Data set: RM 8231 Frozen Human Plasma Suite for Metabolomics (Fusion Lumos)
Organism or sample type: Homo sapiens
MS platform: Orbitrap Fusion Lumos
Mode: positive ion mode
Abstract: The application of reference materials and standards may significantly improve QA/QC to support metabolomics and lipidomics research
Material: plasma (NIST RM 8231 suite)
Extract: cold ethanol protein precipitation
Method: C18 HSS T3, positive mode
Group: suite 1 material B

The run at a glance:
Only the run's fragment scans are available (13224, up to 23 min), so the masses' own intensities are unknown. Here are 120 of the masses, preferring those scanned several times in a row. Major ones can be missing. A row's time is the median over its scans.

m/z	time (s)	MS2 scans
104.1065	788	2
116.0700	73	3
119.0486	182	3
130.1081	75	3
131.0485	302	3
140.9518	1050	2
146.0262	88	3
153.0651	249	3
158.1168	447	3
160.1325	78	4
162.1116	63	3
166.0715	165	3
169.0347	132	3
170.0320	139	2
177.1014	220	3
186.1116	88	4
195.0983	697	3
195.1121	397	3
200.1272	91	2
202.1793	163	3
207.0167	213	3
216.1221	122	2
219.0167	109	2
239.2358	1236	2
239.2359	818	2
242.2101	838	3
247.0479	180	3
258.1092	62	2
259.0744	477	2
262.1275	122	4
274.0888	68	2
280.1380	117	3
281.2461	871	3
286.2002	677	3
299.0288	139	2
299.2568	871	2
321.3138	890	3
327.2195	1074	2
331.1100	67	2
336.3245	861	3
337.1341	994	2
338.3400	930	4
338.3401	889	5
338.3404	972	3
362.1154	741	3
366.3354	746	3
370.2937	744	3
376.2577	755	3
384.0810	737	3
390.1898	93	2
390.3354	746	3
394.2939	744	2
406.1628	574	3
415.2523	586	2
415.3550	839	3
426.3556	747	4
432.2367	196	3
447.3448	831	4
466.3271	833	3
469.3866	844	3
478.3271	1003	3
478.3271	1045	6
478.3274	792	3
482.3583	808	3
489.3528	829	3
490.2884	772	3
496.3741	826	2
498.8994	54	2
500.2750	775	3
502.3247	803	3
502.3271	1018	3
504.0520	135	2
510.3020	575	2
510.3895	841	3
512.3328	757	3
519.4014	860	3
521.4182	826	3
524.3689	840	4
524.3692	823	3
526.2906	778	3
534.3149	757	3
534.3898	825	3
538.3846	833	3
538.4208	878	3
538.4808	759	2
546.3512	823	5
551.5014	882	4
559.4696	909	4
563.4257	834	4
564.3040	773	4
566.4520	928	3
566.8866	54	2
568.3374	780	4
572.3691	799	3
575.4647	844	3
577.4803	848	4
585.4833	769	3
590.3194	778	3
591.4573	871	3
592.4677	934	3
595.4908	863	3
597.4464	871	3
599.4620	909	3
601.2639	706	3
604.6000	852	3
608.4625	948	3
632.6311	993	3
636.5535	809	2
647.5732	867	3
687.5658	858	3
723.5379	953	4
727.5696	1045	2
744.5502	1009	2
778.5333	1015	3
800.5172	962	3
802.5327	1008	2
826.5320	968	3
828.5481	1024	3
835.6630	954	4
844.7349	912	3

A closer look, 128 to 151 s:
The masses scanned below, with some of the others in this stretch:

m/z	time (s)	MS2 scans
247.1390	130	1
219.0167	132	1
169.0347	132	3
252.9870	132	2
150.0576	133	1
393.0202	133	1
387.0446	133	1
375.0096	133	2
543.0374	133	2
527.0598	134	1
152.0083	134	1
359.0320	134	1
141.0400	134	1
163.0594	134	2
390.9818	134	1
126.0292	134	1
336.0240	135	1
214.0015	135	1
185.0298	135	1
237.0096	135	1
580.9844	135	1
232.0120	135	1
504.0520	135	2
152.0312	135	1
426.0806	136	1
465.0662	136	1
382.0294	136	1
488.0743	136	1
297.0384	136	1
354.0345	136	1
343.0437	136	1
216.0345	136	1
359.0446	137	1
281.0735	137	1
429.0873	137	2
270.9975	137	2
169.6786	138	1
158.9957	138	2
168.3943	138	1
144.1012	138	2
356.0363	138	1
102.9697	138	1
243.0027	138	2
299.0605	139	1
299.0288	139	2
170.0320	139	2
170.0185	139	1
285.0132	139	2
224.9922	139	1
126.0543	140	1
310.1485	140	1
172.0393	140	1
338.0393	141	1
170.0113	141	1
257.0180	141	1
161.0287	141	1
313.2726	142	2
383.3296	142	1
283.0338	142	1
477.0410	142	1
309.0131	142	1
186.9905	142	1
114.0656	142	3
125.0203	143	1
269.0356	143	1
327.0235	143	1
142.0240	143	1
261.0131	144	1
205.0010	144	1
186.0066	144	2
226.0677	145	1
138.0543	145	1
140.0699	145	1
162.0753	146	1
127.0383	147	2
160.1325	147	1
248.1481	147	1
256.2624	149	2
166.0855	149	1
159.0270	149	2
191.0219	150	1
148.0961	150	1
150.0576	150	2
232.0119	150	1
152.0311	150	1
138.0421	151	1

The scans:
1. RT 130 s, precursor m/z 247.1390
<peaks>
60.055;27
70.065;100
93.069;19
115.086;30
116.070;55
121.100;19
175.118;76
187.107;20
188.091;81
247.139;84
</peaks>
C9H19N4O4+; most likely C9H18N4O4 as [M+H]+. No structure assigned. Class: Carboxylic acids and derivatives.
Assigned peaks: m/z 70.065 C4H8N+; m/z 93.069 C7H9+; m/z 115.086 C5H11N2O+; m/z 116.070 C5H10NO2+; m/z 175.118 C6H15N4O2+ loss of C3H4O2; m/z 187.107 C8H15N2O3+ loss of CH4N2O; m/z 188.091 C8H14NO4+ loss of CH5N3; m/z 247.139 C9H19N4O4+ precursor
Possible structures for C9H18N4O4 [M+H]+ (probability): CC(O)C(=O)NC(CCCNC(=N)N)C(=O)O (in silico), p=17%; not listed, p=83%

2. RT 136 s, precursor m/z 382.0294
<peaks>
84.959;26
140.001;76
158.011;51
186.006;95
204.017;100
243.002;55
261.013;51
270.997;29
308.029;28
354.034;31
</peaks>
Neutral losses: CO to 354.034, C2H2O3 to 308.029. Formula: undetermined. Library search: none.

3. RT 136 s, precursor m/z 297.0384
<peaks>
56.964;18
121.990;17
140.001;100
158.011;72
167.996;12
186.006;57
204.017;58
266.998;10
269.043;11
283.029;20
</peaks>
Likely calcium adduct ion: CaC10H13N2O6+.

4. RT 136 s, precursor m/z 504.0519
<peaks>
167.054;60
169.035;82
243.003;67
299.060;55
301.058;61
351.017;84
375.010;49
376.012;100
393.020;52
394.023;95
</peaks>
Likely siloxane background ion. A better scan would help confirm this.

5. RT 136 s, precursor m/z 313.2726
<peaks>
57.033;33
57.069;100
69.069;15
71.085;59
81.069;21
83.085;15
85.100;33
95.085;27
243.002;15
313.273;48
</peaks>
Probably MG 16:0, C19H38O4, as [M+H-H2O]+.
Assigned peaks: m/z 57.033 C3H5O+; m/z 57.069 C4H9+; m/z 69.069 C5H9+; m/z 71.085 C5H11+; m/z 81.069 C6H9+; m/z 83.085 C6H11+; m/z 85.100 C6H13+; m/z 95.085 C7H11+; m/z 313.273 C19H37O3+ precursor

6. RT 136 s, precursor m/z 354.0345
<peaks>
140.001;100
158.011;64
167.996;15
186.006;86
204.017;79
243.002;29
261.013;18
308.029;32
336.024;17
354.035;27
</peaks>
Neutral losses: H2O to 336.024, CH2O2 to 308.029. Formula: undetermined. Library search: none.

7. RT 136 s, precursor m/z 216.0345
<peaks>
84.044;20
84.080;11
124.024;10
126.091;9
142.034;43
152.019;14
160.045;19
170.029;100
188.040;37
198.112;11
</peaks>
Neutral losses: CO to 188.040, CH2O2 to 170.029, CH2O2 + H2O to 152.019, C2H2O3 to 142.034. Formula: undetermined. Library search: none.

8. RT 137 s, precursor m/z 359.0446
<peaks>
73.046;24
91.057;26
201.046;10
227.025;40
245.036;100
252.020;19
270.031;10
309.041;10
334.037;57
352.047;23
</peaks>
Tentatively Uric acid, O=c1[nH]c(=O)c2[nH]c(O)nc2[nH]1 or a related isomer (C5H4N4O3, [2M+Na]+). This ion alone may not settle the call.
Assigned peaks: m/z 334.037 C8H7N8NaO6+•

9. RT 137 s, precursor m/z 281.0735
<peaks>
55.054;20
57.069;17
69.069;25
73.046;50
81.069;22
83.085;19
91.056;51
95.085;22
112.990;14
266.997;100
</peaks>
Likely siloxane background ion.

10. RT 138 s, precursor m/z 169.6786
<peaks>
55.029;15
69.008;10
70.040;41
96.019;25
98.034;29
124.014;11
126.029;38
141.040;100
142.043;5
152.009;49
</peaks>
Formula: undetermined. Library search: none.

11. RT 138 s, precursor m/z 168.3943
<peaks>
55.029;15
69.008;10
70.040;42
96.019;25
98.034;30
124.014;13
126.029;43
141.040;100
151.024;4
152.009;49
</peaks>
Formula: undetermined. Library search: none.

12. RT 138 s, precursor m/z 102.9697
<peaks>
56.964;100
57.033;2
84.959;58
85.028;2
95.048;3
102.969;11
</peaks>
Likely calcium adduct ion: CaCH3O3+.

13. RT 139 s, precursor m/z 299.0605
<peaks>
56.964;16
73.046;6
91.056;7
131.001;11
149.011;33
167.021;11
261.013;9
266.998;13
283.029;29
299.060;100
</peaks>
Formula: undetermined. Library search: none.

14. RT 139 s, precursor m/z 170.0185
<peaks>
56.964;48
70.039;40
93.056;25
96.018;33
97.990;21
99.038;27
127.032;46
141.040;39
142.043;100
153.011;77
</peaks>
Best ion formula, uncertain: C5H4N3O4+. This ion alone may not settle the call. Some main peaks are unassigned, so the spectrum may be mixed.

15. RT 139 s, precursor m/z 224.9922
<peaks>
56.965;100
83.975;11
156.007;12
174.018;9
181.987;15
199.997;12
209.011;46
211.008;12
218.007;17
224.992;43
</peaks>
Likely calcium adduct ion: CaC5H5N4O4+.

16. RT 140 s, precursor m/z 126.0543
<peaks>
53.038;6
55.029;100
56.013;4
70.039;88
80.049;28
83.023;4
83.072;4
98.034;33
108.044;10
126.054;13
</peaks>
C6H8NO2+; most likely C6H7NO2 as [M+H]+. No structure assigned. Some main peaks are unassigned, so the spectrum may be mixed.

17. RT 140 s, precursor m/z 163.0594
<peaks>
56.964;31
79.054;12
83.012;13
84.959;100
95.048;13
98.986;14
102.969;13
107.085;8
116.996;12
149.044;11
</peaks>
Best ion formula, uncertain: C6H11O5+. Some main peaks are unassigned, so the spectrum may be mixed.

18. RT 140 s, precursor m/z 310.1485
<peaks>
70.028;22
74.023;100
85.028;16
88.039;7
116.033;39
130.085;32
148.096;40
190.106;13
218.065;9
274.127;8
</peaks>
C12H24NO8+; most likely C12H23NO8 as [M+H]+. No structure assigned.
Assigned peaks: m/z 70.028 C3H4NO+; m/z 74.023 C2H4NO2+; m/z 85.028 C4H5O2+; m/z 88.039 C3H6NO2+; m/z 116.033 C4H6NO3+; m/z 130.085 C6H12NO2+; m/z 148.096 C6H14NO3+; m/z 190.106 C8H16NO4+; m/z 274.127 C12H20NO6+ loss of 2 H2O

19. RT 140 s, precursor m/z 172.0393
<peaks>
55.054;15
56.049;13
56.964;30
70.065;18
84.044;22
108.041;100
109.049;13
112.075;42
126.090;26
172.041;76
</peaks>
Low-mass fragments fit 109.049 C3H9O4+. Formula: undetermined. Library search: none.

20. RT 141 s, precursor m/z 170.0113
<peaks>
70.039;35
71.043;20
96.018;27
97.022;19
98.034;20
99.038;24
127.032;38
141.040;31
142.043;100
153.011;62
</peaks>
Low-mass fragments fit 96.018 C3H2N3O+, 70.039 C2H4N3+. Formula: undetermined. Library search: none.

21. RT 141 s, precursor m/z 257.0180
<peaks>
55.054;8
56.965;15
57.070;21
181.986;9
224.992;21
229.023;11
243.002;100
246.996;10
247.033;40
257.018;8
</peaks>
Neutral losses: CO to 229.023, CH4O to 224.992. Low-mass fragments fit 55.054 C4H7+. Formula: undetermined. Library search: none.

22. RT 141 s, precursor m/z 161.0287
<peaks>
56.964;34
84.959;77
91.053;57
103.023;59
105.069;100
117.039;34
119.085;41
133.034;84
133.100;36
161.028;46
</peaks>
Neutral losses: CO to 133.034, CO2 to 117.039. Formula: undetermined. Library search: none.

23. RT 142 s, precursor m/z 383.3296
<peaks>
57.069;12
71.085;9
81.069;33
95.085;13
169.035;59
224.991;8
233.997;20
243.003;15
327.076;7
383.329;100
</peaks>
C27H43O+; most likely C27H42O as [M+H]+. No structure assigned.

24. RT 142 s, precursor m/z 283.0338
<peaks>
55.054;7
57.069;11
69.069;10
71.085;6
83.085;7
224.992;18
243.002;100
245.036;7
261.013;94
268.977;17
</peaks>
Low-mass fragments fit 71.085 C5H11+, 69.069 C5H9+, 57.069 C4H9+, 55.054 C4H7+. Formula: undetermined. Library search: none.

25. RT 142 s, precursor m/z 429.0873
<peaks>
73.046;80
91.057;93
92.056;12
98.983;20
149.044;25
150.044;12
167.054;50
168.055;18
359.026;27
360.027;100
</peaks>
Likely siloxane background ion. A better scan would help confirm this.

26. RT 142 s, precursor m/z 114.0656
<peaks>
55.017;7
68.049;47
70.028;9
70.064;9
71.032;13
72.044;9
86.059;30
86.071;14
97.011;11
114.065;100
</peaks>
C4H8N3O+; most likely C4H7N3O as [M+H]+. No structure assigned.

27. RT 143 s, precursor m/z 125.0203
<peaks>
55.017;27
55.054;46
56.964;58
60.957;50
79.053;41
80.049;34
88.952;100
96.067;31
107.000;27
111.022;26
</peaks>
Best ion formula, uncertain: C4H6NaO3+. Some main peaks are unassigned, so the spectrum may be mixed.

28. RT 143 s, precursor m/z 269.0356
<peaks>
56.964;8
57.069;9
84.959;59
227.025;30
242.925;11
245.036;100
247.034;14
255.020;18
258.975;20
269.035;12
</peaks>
Likely calcium adduct ion: CaC7H17O6S+.

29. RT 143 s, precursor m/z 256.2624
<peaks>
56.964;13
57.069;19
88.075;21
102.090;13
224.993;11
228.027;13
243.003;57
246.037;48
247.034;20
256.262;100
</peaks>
Composition C16H34NO+; not identified further.

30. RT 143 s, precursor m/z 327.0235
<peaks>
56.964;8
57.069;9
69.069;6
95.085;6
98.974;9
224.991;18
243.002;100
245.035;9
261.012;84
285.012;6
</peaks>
Low-mass fragments fit 95.085 C7H11+, 69.069 C5H9+, 57.069 C4H9+. Formula: undetermined. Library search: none.

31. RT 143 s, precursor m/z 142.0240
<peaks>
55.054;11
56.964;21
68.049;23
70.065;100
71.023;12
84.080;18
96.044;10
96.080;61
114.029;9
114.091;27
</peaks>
Low-mass fragments fit 71.023 C2H3N2O+. Formula: undetermined. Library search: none.

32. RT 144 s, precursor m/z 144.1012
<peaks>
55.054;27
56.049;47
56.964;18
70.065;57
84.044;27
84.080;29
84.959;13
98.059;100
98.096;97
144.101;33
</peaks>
Composition C7H14NO2+; not identified further.
Assigned peaks: m/z 55.054 C4H7+ loss of C3H7NO2; m/z 56.049 C3H6N+ loss of C4H8O2; m/z 70.065 C4H8N+ loss of C3H6O2; m/z 84.044 C4H6NO+ loss of C3H8O; m/z 84.080 C5H10N+ loss of C2H4O2; m/z 98.059 C5H8NO+ loss of C2H6O; m/z 98.096 C6H12N+ loss of CH2O2; m/z 144.101 C7H14NO2+ precursor

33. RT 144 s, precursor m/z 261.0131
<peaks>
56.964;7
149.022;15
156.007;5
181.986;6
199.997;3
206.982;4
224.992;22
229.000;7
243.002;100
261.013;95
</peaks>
Likely metal adduct ion.

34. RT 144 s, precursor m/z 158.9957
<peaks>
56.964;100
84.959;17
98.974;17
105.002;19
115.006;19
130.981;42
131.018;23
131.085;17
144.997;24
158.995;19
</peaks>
Neutral losses: CO2 to 115.006, C2H4O2 to 98.974. Formula: undetermined. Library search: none.

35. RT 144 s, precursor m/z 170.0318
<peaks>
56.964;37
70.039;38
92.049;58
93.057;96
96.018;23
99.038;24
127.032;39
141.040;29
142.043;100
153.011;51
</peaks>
Low-mass fragments fit 96.018 C3H2N3O+, 70.039 C2H4N3+. Formula: undetermined. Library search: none.

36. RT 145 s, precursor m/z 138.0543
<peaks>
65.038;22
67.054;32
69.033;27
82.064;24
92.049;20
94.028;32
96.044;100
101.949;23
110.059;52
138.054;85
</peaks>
Composition C7H8NO2+; not identified further.
Assigned peaks: m/z 65.038 C5H5+ loss of C2H3NO2; m/z 67.054 C5H7+ loss of C2HNO2; m/z 69.033 C4H5O+ loss of C3H3NO; m/z 82.064 C5H8N+ loss of C2O2; m/z 92.049 C6H6N+ loss of CH2O2; m/z 94.028 C5H4NO+ loss of C2H4O; m/z 96.044 C5H6NO+ loss of C2H2O; m/z 110.059 C6H8NO+ loss of CO; m/z 138.054 C7H8NO2+ precursor

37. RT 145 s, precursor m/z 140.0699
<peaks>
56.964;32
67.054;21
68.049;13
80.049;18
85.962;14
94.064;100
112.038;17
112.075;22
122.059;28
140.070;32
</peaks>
Composition C7H10NO2+; not identified further.
Assigned peaks: m/z 67.054 C5H7+ loss of C2H3NO2; m/z 68.049 C4H6N+ loss of C3H4O2; m/z 80.049 C5H6N+ loss of C2H4O2; m/z 94.064 C6H8N+ loss of CH2O2; m/z 112.038 C5H6NO2+ loss of C2H4; m/z 112.075 C6H10NO+ loss of CO; m/z 122.059 C7H8NO+ loss of H2O; m/z 140.070 C7H10NO2+ precursor
Possible structures (probability): deferiprone, Cc1c(O)c(=O)ccn1C as [M+H]+, p=7%; 5-(hydroxymethyl)-1-methylpyrrole-2-carbaldehyde, Cn1c(C=O)ccc1CO as [M+H]+, p=6%; 1,4-dimethylpyridin-1-ium-2,3-diol, Cc1cc[n+](C)c(O)c1O as [M+H]+, p=3%; not listed, p=84%

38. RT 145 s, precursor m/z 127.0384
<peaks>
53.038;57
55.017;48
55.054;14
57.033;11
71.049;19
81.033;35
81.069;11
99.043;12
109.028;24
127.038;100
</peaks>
Composition C6H7O3+; not identified further.
Assigned peaks: m/z 53.038 C4H5+ loss of C2H2O3; m/z 55.017 C3H3O+ loss of C3H4O2; m/z 55.054 C4H7+ loss of C2O3; m/z 57.033 C3H5O+ loss of C3H2O2; m/z 71.049 C4H7O+ loss of C2O2; m/z 81.033 C5H5O+ loss of CH2O2; m/z 99.043 C5H7O2+ loss of CO; m/z 109.028 C6H5O2+ loss of H2O; m/z 127.038 C6H7O3+ precursor

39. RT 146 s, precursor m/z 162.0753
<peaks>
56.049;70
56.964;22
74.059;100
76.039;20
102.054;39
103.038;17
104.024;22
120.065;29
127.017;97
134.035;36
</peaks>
C6H12NO4+; most likely C6H11NO4 as [M+H]+. No structure assigned.
Assigned peaks: m/z 56.049 C3H6N+; m/z 74.059 C3H8NO+ loss of C3H4O3; m/z 76.039 C2H6NO2+ loss of C4H6O2; m/z 102.054 C4H8NO2+ loss of C2H4O2; m/z 103.038 C4H7O3+ loss of C2H5NO; m/z 120.065 C4H10NO3+ loss of C2H2O
Possible structures for C6H11NO4 [M+H]+ (probability): N-acetyl-threonine, CC(=O)NC(C(=O)O)C(C)O, p=10%; not listed, p=90%

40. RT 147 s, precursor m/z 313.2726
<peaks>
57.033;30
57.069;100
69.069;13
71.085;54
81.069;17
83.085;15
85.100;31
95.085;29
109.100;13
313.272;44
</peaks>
[M+H-H2O]+ of MG 16:0, C19H38O4.
Assigned peaks: m/z 57.033 C3H5O+; m/z 57.069 C4H9+; m/z 69.069 C5H9+; m/z 71.085 C5H11+; m/z 81.069 C6H9+; m/z 83.085 C6H11+; m/z 85.100 C6H13+; m/z 95.085 C7H11+; m/z 109.100 C8H13+; m/z 313.272 C19H37O3+ precursor

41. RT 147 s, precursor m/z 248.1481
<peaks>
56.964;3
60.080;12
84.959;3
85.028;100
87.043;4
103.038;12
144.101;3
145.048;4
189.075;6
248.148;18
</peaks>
Lipid CAR 4:0;O (C11H21NO5, [M+H]+), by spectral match. (acylcarnitine).
Assigned peaks: m/z 60.080 C3H10N+; m/z 85.028 C4H5O2+; m/z 103.038 C4H7O3+; m/z 144.101 C7H14NO2+; m/z 189.075 C8H13O5+ loss of C3H9N; m/z 248.148 C11H22NO5+ precursor

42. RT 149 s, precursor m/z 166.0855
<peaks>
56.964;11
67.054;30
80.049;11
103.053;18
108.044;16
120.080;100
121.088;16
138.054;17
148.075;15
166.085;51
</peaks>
C9H12NO2+; most likely C9H11NO2 as [M+H]+. No structure assigned.
Assigned peaks: m/z 67.054 C5H7+ loss of C4H5NO2; m/z 80.049 C5H6N+ loss of C4H6O2; m/z 103.053 C8H7+ loss of CH5NO2; m/z 108.044 C6H6NO+ loss of C3H6O; m/z 120.080 C8H10N+ loss of CH2O2; m/z 121.088 C8H11N+•; m/z 138.054 C7H8NO2+ loss of C2H4; m/z 148.075 C9H10NO+ loss of H2O; m/z 166.085 C9H12NO2+ precursor
Possible structures (probability): Phenylalanine, NC(Cc1ccccc1)C(=O)O as [M+H]+, p=24%; 2-amino-3-(6-hydroxycyclohexa-2,4-dien-1-yl)propanoic acid, NC(CC1C=CC=CC1O)C(=O)O as [M+H-H2O]+, p=6%; 2,3,3a,4-tetrahydro-1H-indole-2-carboxylic acid, O=C(O)C1CC2CC=CC=C2N1 as [M+H]+, p=4%; not listed, p=66%

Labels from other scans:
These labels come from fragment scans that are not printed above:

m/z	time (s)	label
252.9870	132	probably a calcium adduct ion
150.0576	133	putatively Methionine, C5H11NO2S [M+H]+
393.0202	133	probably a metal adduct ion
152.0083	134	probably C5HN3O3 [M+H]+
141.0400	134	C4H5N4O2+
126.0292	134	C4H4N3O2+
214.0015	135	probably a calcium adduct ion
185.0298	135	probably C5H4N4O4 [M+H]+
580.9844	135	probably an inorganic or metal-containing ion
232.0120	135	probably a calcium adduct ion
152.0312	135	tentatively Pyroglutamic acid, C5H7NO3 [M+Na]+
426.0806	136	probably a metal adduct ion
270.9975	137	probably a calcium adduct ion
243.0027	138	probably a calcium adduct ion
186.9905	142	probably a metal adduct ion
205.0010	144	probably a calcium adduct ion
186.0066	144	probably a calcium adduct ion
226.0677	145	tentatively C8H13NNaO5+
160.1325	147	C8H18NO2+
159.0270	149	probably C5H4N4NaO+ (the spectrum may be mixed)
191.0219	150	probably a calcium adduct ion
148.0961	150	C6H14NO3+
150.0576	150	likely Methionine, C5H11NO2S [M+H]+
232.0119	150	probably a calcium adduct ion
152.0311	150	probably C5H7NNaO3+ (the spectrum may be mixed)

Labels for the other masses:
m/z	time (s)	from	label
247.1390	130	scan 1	probably C9H18N4O4 [M+H]+
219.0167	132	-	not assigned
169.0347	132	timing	probably [M+NH4]+ of the molecule that gives 152.0083 (C5HN3O3)
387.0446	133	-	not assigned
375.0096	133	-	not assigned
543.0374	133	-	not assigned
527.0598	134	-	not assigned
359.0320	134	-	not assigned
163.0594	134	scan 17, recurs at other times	tentatively C6H11O5+ (the spectrum may be mixed) (perhaps background, or a peak's tail)
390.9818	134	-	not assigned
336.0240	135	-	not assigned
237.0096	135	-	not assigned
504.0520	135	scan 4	probably a siloxane background ion
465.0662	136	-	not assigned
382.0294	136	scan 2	not assigned
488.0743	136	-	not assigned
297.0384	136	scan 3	probably a calcium adduct ion
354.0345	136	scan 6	not assigned
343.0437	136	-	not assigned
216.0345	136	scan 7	not assigned
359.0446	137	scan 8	tentatively Uric acid or an isomer, C5H4N4O3 [2M+Na]+
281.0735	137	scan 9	probably a siloxane background ion
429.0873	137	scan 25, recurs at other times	probably a siloxane background ion (perhaps background, or a peak's tail)
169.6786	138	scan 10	not assigned
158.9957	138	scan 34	not assigned
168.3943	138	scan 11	not assigned
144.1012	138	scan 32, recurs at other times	C7H14NO2+ (perhaps background, or a peak's tail)
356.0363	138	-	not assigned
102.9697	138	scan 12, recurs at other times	probably a calcium adduct ion (perhaps background, or a peak's tail)
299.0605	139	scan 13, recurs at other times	not assigned (perhaps background, or a peak's tail)
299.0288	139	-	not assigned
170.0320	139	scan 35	not assigned
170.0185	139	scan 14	tentatively C5H4N3O4+ (the spectrum may be mixed)
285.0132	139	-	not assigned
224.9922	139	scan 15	probably a calcium adduct ion
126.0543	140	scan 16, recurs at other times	probably C6H7NO2 [M+H]+ (the spectrum may be mixed) (perhaps background, or a peak's tail)
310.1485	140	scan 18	probably C12H23NO8 [M+H]+
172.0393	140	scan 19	not assigned
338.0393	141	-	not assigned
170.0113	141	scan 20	not assigned
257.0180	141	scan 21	not assigned
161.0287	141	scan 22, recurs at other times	not assigned (perhaps background, or a peak's tail)
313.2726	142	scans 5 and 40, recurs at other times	likely MG 16:0, C19H38O4 [M+H-H2O]+ (perhaps background, or a peak's tail)
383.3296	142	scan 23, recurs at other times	probably C27H42O [M+H]+ (perhaps background, or a peak's tail)
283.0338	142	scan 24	not assigned
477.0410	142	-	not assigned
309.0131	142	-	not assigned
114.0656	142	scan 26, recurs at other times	probably C4H7N3O [M+H]+ (perhaps background, or a peak's tail)
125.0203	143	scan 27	tentatively C4H6NaO3+ (the spectrum may be mixed)
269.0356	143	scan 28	probably a calcium adduct ion
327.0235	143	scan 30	not assigned
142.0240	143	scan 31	not assigned
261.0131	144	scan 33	probably a metal adduct ion
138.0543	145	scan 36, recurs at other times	C7H8NO2+ (perhaps background, or a peak's tail)
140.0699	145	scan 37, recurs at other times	C7H10NO2+ (perhaps background, or a peak's tail)
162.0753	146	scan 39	probably C6H11NO4 [M+H]+
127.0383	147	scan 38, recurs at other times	C6H7O3+ (perhaps background, or a peak's tail)
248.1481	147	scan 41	putatively CAR 4:0;O, C11H21NO5 [M+H]+
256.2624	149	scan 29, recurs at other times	probably C16H34NO+ (perhaps background, or a peak's tail)
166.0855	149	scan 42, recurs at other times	probably C9H11NO2 [M+H]+ (perhaps background, or a peak's tail)
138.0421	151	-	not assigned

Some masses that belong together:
- At 134 s, 2 masses probably come from one molecule, C5HN3O3: 152.0083 [M+H]+ and 169.0347 [M+NH4]+.